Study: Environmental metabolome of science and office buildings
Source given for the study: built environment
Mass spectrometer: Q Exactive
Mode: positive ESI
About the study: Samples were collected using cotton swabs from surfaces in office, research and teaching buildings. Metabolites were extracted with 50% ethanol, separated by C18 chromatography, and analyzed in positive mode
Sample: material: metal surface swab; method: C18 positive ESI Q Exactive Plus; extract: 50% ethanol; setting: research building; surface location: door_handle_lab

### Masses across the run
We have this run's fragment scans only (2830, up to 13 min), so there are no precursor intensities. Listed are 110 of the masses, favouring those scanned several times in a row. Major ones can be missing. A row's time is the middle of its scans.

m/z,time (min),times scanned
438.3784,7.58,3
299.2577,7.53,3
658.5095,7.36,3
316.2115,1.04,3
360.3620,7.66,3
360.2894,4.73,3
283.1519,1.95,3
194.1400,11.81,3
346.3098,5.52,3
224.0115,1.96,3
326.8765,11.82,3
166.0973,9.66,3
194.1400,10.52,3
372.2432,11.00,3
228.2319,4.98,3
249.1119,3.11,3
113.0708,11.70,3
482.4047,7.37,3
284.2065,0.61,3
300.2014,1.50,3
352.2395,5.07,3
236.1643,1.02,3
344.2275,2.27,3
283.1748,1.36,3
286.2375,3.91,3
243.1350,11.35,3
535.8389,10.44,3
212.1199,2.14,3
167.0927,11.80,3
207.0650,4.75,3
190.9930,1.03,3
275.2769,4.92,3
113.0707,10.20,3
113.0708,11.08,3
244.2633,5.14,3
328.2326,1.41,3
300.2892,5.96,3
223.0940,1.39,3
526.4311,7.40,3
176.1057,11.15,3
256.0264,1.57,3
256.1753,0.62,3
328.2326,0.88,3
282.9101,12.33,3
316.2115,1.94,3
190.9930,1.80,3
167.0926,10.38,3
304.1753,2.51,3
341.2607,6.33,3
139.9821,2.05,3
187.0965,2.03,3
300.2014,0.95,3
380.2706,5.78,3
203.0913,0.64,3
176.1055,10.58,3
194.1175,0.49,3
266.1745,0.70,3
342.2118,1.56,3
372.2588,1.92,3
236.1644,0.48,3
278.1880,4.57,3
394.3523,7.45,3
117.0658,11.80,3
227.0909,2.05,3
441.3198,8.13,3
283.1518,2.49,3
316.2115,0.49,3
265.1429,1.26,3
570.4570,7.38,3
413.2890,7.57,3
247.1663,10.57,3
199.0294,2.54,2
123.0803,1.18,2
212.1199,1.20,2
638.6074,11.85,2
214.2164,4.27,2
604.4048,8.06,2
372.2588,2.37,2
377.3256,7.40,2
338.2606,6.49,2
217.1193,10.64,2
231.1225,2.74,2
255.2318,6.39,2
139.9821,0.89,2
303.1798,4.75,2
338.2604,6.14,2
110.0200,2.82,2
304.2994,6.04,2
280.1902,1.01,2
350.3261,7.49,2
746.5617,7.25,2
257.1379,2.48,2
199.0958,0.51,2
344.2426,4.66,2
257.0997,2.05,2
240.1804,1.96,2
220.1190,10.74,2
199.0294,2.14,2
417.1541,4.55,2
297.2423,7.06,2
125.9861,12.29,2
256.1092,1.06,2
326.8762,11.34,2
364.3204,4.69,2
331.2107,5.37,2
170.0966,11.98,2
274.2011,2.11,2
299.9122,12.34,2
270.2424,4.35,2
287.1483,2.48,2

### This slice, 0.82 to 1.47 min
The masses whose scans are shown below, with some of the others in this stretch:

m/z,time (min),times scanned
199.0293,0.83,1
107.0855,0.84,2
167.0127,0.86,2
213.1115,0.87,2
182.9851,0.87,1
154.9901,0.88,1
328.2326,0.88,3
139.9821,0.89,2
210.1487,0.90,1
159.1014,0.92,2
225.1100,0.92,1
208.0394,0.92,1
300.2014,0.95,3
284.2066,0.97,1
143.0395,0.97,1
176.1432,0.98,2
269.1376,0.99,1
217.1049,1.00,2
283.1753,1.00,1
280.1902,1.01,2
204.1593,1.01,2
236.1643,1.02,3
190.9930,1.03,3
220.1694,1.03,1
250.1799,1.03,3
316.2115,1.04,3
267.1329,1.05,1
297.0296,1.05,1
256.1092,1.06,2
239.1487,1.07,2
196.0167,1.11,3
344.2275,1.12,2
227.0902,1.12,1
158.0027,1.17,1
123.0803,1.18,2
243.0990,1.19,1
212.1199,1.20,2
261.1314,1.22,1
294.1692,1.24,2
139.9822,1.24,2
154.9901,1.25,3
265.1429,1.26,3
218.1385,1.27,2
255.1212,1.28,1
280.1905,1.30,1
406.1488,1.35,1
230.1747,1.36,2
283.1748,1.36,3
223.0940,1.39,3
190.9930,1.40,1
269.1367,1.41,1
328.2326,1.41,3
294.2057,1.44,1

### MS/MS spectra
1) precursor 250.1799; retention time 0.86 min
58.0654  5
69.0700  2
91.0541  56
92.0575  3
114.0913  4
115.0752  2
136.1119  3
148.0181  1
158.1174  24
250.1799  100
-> Likely formula C15H24NO2 ([M]+, ion C15H24NO2+). Estimated probability 0.89. Class: Benzene and substituted derivatives.
Chance of each structure for C15H24NO2 [M]+:
C[N+](C)(CCCCCC(=O)O)Cc1ccccc1 (in silico): 0.23
other: 0.77
Assigned peaks:
m/z 250.1799 C15H24NO2+ (precursor)
m/z 158.1174 C8H16NO2+ (C7H8 lost)
m/z 136.1119 C9H14N+
m/z 115.0752 C6H11O2+
m/z 114.0913 C6H12NO+
m/z 91.0541 C7H7+
m/z 58.0654 C3H8N+

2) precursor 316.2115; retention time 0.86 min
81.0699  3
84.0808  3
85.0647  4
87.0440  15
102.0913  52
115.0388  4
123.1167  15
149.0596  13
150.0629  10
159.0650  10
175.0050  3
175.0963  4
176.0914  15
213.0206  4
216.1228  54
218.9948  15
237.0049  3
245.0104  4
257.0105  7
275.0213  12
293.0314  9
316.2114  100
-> Likely formula C16H29NO5 ([M+H]+, ion C16H30NO5+). Estimated probability 0.85.
Chance of each structure for C16H29NO5 [M+H]+:
COC(=O)CCC(=O)OCCN1C(C)(C)CC(O)CC1(C)C: 0.38
C=C(CC(=O)OC)OOCCN1C(C)(C)CC(O)CC1(C)C: 0.15
other: 0.47
Assigned peaks:
m/z 316.2114 C16H30NO5+ (precursor)
m/z 216.1228 C10H18NO4+
m/z 176.0914 C7H14NO4+
m/z 175.0963 C8H15O4+
m/z 159.0650 C7H11O4+
m/z 149.0596 C9H9O2+
m/z 123.1167 C9H15+
m/z 115.0388 C5H7O3+
m/z 102.0913 C5H12NO+
m/z 87.0440 C4H7O2+
m/z 85.0647 C5H9O+
m/z 84.0808 C5H10N+
m/z 81.0699 C6H9+

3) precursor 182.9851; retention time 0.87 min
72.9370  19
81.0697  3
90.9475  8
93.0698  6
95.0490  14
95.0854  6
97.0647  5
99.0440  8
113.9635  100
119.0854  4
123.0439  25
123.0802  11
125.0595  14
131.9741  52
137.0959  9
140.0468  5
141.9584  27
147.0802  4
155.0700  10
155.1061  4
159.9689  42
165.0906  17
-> Likely iron adduct ion: FeC5H7N2O2+. A better scan would help confirm this. Estimated probability 0.92.

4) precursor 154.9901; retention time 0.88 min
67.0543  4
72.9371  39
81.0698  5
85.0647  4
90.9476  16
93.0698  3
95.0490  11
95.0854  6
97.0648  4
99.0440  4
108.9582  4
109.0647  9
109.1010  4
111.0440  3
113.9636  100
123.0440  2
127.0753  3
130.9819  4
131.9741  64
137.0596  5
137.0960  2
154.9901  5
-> Reads as inorganic or metal-containing ion. Estimated probability 0.80.

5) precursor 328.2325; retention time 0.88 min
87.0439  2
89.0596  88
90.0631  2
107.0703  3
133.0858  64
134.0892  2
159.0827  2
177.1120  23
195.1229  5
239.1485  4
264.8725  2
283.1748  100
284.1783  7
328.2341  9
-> Tentatively CCOCCOCCOCCOCCOCCOCCO (C14H30O7, [M+NH4]+). Estimated probability 0.63. Class: Organooxygen compounds.
Chance of each structure for C14H30O7 [M+NH4]+:
CCOCCOCCOCCOCCOCCOCCO: 0.63
other: 0.37
Assigned peaks:
m/z 328.2341 C14H34NO7+ (precursor)
m/z 283.1748 C12H27O7+ (C2H7N lost)
m/z 239.1485 C10H23O6+ (C4H11NO lost)
m/z 195.1229 C8H19O5+
m/z 177.1120 C8H17O4+
m/z 133.0858 C6H13O3+
m/z 89.0596 C4H9O2+

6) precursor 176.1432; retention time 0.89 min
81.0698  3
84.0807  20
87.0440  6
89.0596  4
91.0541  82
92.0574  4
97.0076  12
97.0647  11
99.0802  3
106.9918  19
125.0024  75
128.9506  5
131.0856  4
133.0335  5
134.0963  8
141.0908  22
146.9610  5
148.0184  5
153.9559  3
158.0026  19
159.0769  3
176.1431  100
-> Best ion formula, uncertain: C12H18N+. This spectrum alone may not be enough to confirm it.

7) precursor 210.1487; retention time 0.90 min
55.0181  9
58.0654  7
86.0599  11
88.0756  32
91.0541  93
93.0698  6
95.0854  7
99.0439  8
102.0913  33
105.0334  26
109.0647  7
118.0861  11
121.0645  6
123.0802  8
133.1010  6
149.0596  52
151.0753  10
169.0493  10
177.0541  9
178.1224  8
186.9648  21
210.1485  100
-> Composition C12H20NO2+; not identified further. Estimated probability 1.00.
Assigned peaks:
m/z 210.1485 C12H20NO2+ (precursor)
m/z 178.1224 C11H16NO+ (CH4O lost)
m/z 151.0753 C9H11O2+ (C3H9N lost)
m/z 133.1010 C10H13+ (C2H7NO2 lost)
m/z 123.0802 C8H11O+ (C4H9NO lost)
m/z 121.0645 C8H9O+ (C4H11NO lost)
m/z 109.0647 C7H9O+
m/z 105.0334 C7H5O+
m/z 99.0439 C5H7O2+
m/z 95.0854 C7H11+
m/z 93.0698 C7H9+
m/z 91.0541 C7H7+
m/z 55.0181 C3H3O+

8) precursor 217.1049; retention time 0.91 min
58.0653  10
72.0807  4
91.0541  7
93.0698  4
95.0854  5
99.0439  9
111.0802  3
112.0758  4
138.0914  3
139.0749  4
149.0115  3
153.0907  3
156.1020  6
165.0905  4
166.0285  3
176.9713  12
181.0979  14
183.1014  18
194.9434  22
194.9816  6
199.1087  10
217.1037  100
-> Fragments with one fitting formula: 138.0914 C8H12NO+, 112.0758 C6H10NO+, 111.0802 C7H11O+, 95.0854 C7H11+, 93.0698 C7H9+, 91.0541 C7H7+, 72.0807 C4H10N+, 58.0653 C3H8N+. Possible markers: 91.0541 (benzyl or tropylium).

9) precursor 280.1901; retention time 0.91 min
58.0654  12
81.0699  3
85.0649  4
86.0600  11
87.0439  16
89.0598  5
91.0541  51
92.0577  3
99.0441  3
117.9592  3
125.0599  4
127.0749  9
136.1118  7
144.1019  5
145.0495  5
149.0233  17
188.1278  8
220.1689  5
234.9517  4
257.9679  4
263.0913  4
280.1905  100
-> Composition C16H26NO3+; not identified further. Estimated probability 0.99.
Assigned peaks:
m/z 280.1905 C16H26NO3+ (precursor)
m/z 220.1689 C14H22NO+ (C2H4O2 lost)
m/z 188.1278 C9H18NO3+ (C7H8 lost)
m/z 149.0233 C8H5O3+
m/z 144.1019 C7H14NO2+
m/z 136.1118 C9H14N+
m/z 127.0749 C7H11O2+
m/z 125.0599 C7H9O2+
m/z 99.0441 C5H7O2+
m/z 91.0541 C7H7+
m/z 87.0439 C4H7O2+
m/z 86.0600 C4H8NO+
m/z 85.0649 C5H9O+
m/z 81.0699 C6H9+
m/z 58.0654 C3H8N+

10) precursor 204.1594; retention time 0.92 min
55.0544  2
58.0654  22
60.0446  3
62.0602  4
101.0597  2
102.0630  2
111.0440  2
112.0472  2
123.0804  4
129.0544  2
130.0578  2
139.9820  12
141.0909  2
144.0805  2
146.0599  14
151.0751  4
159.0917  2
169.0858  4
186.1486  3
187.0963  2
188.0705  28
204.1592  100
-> Best ion formula, uncertain: C10H22NO3+. A better scan would help confirm this.

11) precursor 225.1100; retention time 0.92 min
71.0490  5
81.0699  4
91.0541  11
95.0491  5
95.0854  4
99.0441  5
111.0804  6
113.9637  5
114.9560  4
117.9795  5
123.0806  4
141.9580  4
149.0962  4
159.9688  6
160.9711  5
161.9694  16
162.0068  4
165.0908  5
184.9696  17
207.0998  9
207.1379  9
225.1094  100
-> Best ion formula, uncertain: C10H18NaO4+. A better scan would help confirm this.

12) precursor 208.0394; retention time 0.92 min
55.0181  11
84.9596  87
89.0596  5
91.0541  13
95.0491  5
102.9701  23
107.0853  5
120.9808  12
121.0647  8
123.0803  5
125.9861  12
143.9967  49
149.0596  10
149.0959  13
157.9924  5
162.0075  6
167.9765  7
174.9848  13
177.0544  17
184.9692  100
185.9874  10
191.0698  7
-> Fragments with one fitting formula: 55.0181 C3H3O+.

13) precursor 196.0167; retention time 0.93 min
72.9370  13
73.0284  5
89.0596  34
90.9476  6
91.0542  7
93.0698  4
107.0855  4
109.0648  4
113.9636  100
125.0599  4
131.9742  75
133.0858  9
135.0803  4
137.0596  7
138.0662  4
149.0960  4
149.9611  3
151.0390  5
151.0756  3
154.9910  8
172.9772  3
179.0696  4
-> Likely iron adduct ion: FeC6H10N3O+. Estimated probability 0.73.

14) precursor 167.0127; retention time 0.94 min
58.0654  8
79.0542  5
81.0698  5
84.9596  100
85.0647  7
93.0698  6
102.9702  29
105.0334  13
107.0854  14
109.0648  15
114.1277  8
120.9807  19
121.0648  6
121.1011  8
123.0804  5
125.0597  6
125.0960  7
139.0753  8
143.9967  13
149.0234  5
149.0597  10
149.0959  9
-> Reads as inorganic or metal-containing ion. A better scan would help confirm this. Estimated probability 0.78.

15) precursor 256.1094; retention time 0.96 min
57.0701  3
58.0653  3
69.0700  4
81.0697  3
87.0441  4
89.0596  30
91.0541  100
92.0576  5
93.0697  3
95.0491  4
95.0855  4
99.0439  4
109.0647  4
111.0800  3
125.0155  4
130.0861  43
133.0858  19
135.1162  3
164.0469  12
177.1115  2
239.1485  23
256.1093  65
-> Best ion formula, uncertain: C13H19ClNO2+. This spectrum alone may not be enough to confirm it. Estimated probability 0.69.
Chance of each structure for C13H18ClNO2 [M+H]+:
Radafaxine, CC1NC(C)(C)COC1(O)c1cccc(Cl)c1: 0.23
hydroxybupropion, CC(NC(C)(C)CO)C(=O)c1cccc(Cl)c1: 0.04
2-(4-chlorophenyl)-3,5,5-trimethylmorpholin-2-ol, CC1NC(C)(C)COC1(O)c1ccc(Cl)cc1: 0.04
other: 0.69
Assigned peaks:
m/z 256.1093 C13H19ClNO2+ (precursor)
m/z 164.0469 C6H11ClNO2+ (C7H8 lost)
m/z 130.0861 C6H12NO2+
m/z 91.0541 C7H7+

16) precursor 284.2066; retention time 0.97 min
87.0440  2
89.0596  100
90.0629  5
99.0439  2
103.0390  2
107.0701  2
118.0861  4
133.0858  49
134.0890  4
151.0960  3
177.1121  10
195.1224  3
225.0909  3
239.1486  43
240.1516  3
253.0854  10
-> Tentatively 3,6,9,12,15-Pentaoxaheptadecan-1-ol, CCOCCOCCOCCOCCOCCO (C12H26O6, [M+NH4]+). Estimated probability 0.54. Class: Organooxygen compounds.
Chance of each structure for C12H26O6 [M+NH4]+:
3,6,9,12,15-Pentaoxaheptadecan-1-ol, CCOCCOCCOCCOCCOCCO: 0.54
other: 0.46
Assigned peaks:
m/z 239.1486 C10H23O6+ (C2H7N lost)
m/z 133.0858 C6H13O3+
m/z 89.0596 C4H9O2+

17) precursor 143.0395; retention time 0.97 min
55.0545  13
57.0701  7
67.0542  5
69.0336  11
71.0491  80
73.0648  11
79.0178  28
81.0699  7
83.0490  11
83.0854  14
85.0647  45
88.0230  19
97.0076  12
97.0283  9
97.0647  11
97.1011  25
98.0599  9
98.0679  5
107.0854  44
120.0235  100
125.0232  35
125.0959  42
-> Fragments with one fitting formula: 98.0599 C5H8NO+, 97.0647 C6H9O+, 83.0490 C5H7O+, 81.0699 C6H9+, 71.0491 C4H7O+, 69.0336 C4H5O+, 67.0542 C5H7+.

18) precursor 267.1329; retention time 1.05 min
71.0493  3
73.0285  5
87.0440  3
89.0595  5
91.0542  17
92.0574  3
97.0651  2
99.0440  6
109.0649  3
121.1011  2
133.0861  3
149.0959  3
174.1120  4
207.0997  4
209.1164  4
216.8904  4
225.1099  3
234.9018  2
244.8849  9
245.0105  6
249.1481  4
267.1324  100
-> Fragments with one fitting formula: 174.1120 C8H16NO3+, 149.0959 C10H13O+, 133.0861 C6H13O3+, 121.1011 C9H13+, 109.0649 C7H9O+, 99.0440 C5H7O2+, 97.0651 C6H9O+, 91.0542 C7H7+, 89.0595 C4H9O2+, 87.0440 C4H7O2+, 73.0285 C3H5O2+, 71.0493 C4H7O+. Possible markers: 133.0861 (polyethylene glycol unit), 91.0542 (benzyl or tropylium), 89.0595 (polyethylene glycol unit).

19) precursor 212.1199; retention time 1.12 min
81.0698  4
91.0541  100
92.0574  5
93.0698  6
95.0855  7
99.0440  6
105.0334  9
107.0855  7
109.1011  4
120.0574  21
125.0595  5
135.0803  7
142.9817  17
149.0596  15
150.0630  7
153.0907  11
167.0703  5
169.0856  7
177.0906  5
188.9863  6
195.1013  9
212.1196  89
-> Best ion formula, uncertain: C12H19ClN+. Estimated probability 0.83. Class: Benzene and substituted derivatives.
Chance of each structure for C12H19ClN [M]+:
C[N+](C)(CCCCl)Cc1ccccc1 (in silico): 0.18
benzyl-(2-chloroethyl)-ethyl-methylazanium, CC[N+](C)(CCCl)Cc1ccccc1: 0.05
other: 0.77
Assigned peaks:
m/z 212.1196 C12H19ClN+ (precursor)
m/z 120.0574 C5H11ClN+ (C7H8 lost)
m/z 109.1011 C8H13+
m/z 107.0855 C8H11+
m/z 95.0855 C7H11+
m/z 93.0698 C7H9+
m/z 91.0541 C7H7+
m/z 81.0698 C6H9+

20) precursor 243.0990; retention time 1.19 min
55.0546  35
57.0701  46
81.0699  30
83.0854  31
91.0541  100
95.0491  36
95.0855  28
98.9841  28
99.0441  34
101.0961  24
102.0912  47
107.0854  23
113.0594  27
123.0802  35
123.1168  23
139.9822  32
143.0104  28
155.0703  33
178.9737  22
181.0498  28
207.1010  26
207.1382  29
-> Tentatively 2-butoxyethyl 2-hydroxyethyl hydrogen phosphate, CCCCOCCOP(=O)(O)OCCO (C8H19O6P, [M+H]+). A better scan would help confirm this. Estimated probability 0.66.
Chance of each structure for C8H19O6P [M+H]+:
2-butoxyethyl 2-hydroxyethyl hydrogen phosphate, CCCCOCCOP(=O)(O)OCCO: 0.66
other: 0.34
Assigned peaks:
m/z 155.0703 C8H11O3+
m/z 143.0104 C2H8O5P+
m/z 123.0802 C8H11O+
m/z 113.0594 C6H9O2+
m/z 107.0854 C8H11+
m/z 101.0961 C6H13O+
m/z 99.0441 C5H7O2+
m/z 98.9841 H4O4P+
m/z 95.0855 C7H11+
m/z 95.0491 C6H7O+
m/z 91.0541 C7H7+
m/z 83.0854 C6H11+
m/z 81.0699 C6H9+
m/z 57.0701 C4H9+
m/z 55.0546 C4H7+

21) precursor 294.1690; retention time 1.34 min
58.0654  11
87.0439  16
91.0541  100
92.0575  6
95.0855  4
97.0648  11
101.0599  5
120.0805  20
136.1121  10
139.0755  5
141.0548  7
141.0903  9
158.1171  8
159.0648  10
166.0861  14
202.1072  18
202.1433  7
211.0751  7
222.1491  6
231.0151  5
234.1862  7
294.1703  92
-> Composition C16H24NO4+; not identified further. Estimated probability 0.97.
Assigned peaks:
m/z 294.1703 C16H24NO4+ (precursor)
m/z 222.1491 C13H20NO2+ (C3H4O2 lost)
m/z 202.1433 C10H20NO3+ (C6H4O lost)
m/z 202.1072 C9H16NO4+ (C7H8 lost)
m/z 166.0861 C9H12NO2+
m/z 159.0648 C7H11O4+
m/z 158.1171 C8H16NO2+
m/z 141.0903 C8H13O2+
m/z 141.0548 C7H9O3+
m/z 139.0755 C8H11O2+
m/z 136.1121 C9H14N+
m/z 120.0805 C8H10N+
m/z 101.0599 C5H9O2+
m/z 97.0648 C6H9O+
m/z 95.0855 C7H11+
m/z 91.0541 C7H7+
m/z 87.0439 C4H7O2+
m/z 58.0654 C3H8N+

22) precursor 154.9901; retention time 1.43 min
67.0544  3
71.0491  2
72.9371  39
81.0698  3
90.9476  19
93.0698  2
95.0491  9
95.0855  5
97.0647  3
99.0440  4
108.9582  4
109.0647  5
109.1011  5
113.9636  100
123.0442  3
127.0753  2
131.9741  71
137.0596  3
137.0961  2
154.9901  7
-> Reads as inorganic or metal-containing ion. Estimated probability 0.80.

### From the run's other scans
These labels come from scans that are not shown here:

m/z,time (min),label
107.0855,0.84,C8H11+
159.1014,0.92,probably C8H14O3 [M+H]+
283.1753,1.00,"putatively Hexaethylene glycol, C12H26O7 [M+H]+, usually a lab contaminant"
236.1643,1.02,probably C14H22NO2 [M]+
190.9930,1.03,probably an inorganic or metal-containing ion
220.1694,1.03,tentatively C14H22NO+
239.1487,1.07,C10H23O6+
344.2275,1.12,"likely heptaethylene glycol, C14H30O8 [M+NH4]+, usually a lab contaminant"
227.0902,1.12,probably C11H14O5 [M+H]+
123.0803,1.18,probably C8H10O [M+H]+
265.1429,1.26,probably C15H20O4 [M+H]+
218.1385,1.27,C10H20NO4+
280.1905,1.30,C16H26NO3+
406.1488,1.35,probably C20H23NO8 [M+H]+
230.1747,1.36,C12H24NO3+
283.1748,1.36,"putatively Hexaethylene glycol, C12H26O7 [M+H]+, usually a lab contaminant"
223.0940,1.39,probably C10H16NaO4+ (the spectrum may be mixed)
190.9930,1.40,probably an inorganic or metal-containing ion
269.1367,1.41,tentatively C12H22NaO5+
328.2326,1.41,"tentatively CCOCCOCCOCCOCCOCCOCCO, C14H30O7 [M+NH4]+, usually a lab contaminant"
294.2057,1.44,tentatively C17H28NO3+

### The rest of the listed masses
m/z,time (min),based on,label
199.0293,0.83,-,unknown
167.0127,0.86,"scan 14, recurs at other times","probably an inorganic or metal-containing ion (perhaps background, or a peak's tail)"
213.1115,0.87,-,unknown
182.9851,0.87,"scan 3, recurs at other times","probably an iron adduct ion (perhaps background, or a peak's tail)"
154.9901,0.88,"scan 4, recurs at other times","probably an inorganic or metal-containing ion (perhaps background, or a peak's tail)"
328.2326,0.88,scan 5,"tentatively CCOCCOCCOCCOCCOCCOCCO, C14H30O7 [M+NH4]+, usually a lab contaminant"
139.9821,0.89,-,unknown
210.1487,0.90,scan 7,C12H20NO2+
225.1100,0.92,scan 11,tentatively C10H18NaO4+
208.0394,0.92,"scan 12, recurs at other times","unknown (perhaps background, or a peak's tail)"
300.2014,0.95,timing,"probably [M+NH4]+ of the molecule that gives 283.1753 (putatively Hexaethylene glycol), usually a lab contaminant"
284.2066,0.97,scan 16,"tentatively 3,6,9,12,15-Pentaoxaheptadecan-1-ol, C12H26O6 [M+NH4]+, usually a lab contaminant"
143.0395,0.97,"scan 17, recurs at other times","unknown (perhaps background, or a peak's tail)"
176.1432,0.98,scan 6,tentatively C12H18N+
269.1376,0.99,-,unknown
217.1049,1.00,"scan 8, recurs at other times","unknown (perhaps background, or a peak's tail)"
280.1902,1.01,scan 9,C16H26NO3+
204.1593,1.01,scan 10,tentatively C10H22NO3+
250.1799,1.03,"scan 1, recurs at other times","probably C15H24NO2 [M]+ (perhaps background, or a peak's tail)"
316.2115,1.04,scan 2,probably C16H29NO5 [M+H]+
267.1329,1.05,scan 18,unknown
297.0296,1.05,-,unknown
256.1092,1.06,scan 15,tentatively C13H19ClNO2+
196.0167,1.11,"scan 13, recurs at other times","probably an iron adduct ion (perhaps background, or a peak's tail)"
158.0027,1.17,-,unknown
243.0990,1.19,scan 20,"tentatively 2-butoxyethyl 2-hydroxyethyl hydrogen phosphate, C8H19O6P [M+H]+, usually a lab contaminant"
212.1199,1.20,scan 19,tentatively C12H19ClN+
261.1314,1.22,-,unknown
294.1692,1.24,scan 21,C16H24NO4+
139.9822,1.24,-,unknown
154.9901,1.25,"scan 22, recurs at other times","probably an inorganic or metal-containing ion (perhaps background, or a peak's tail)"
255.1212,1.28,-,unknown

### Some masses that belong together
- At 1.00 min, 2 masses probably come from one molecule, putatively Hexaethylene glycol (C12H26O7), usually a lab contaminant: 283.1753 [M+H]+ and 300.2014 [M+NH4]+.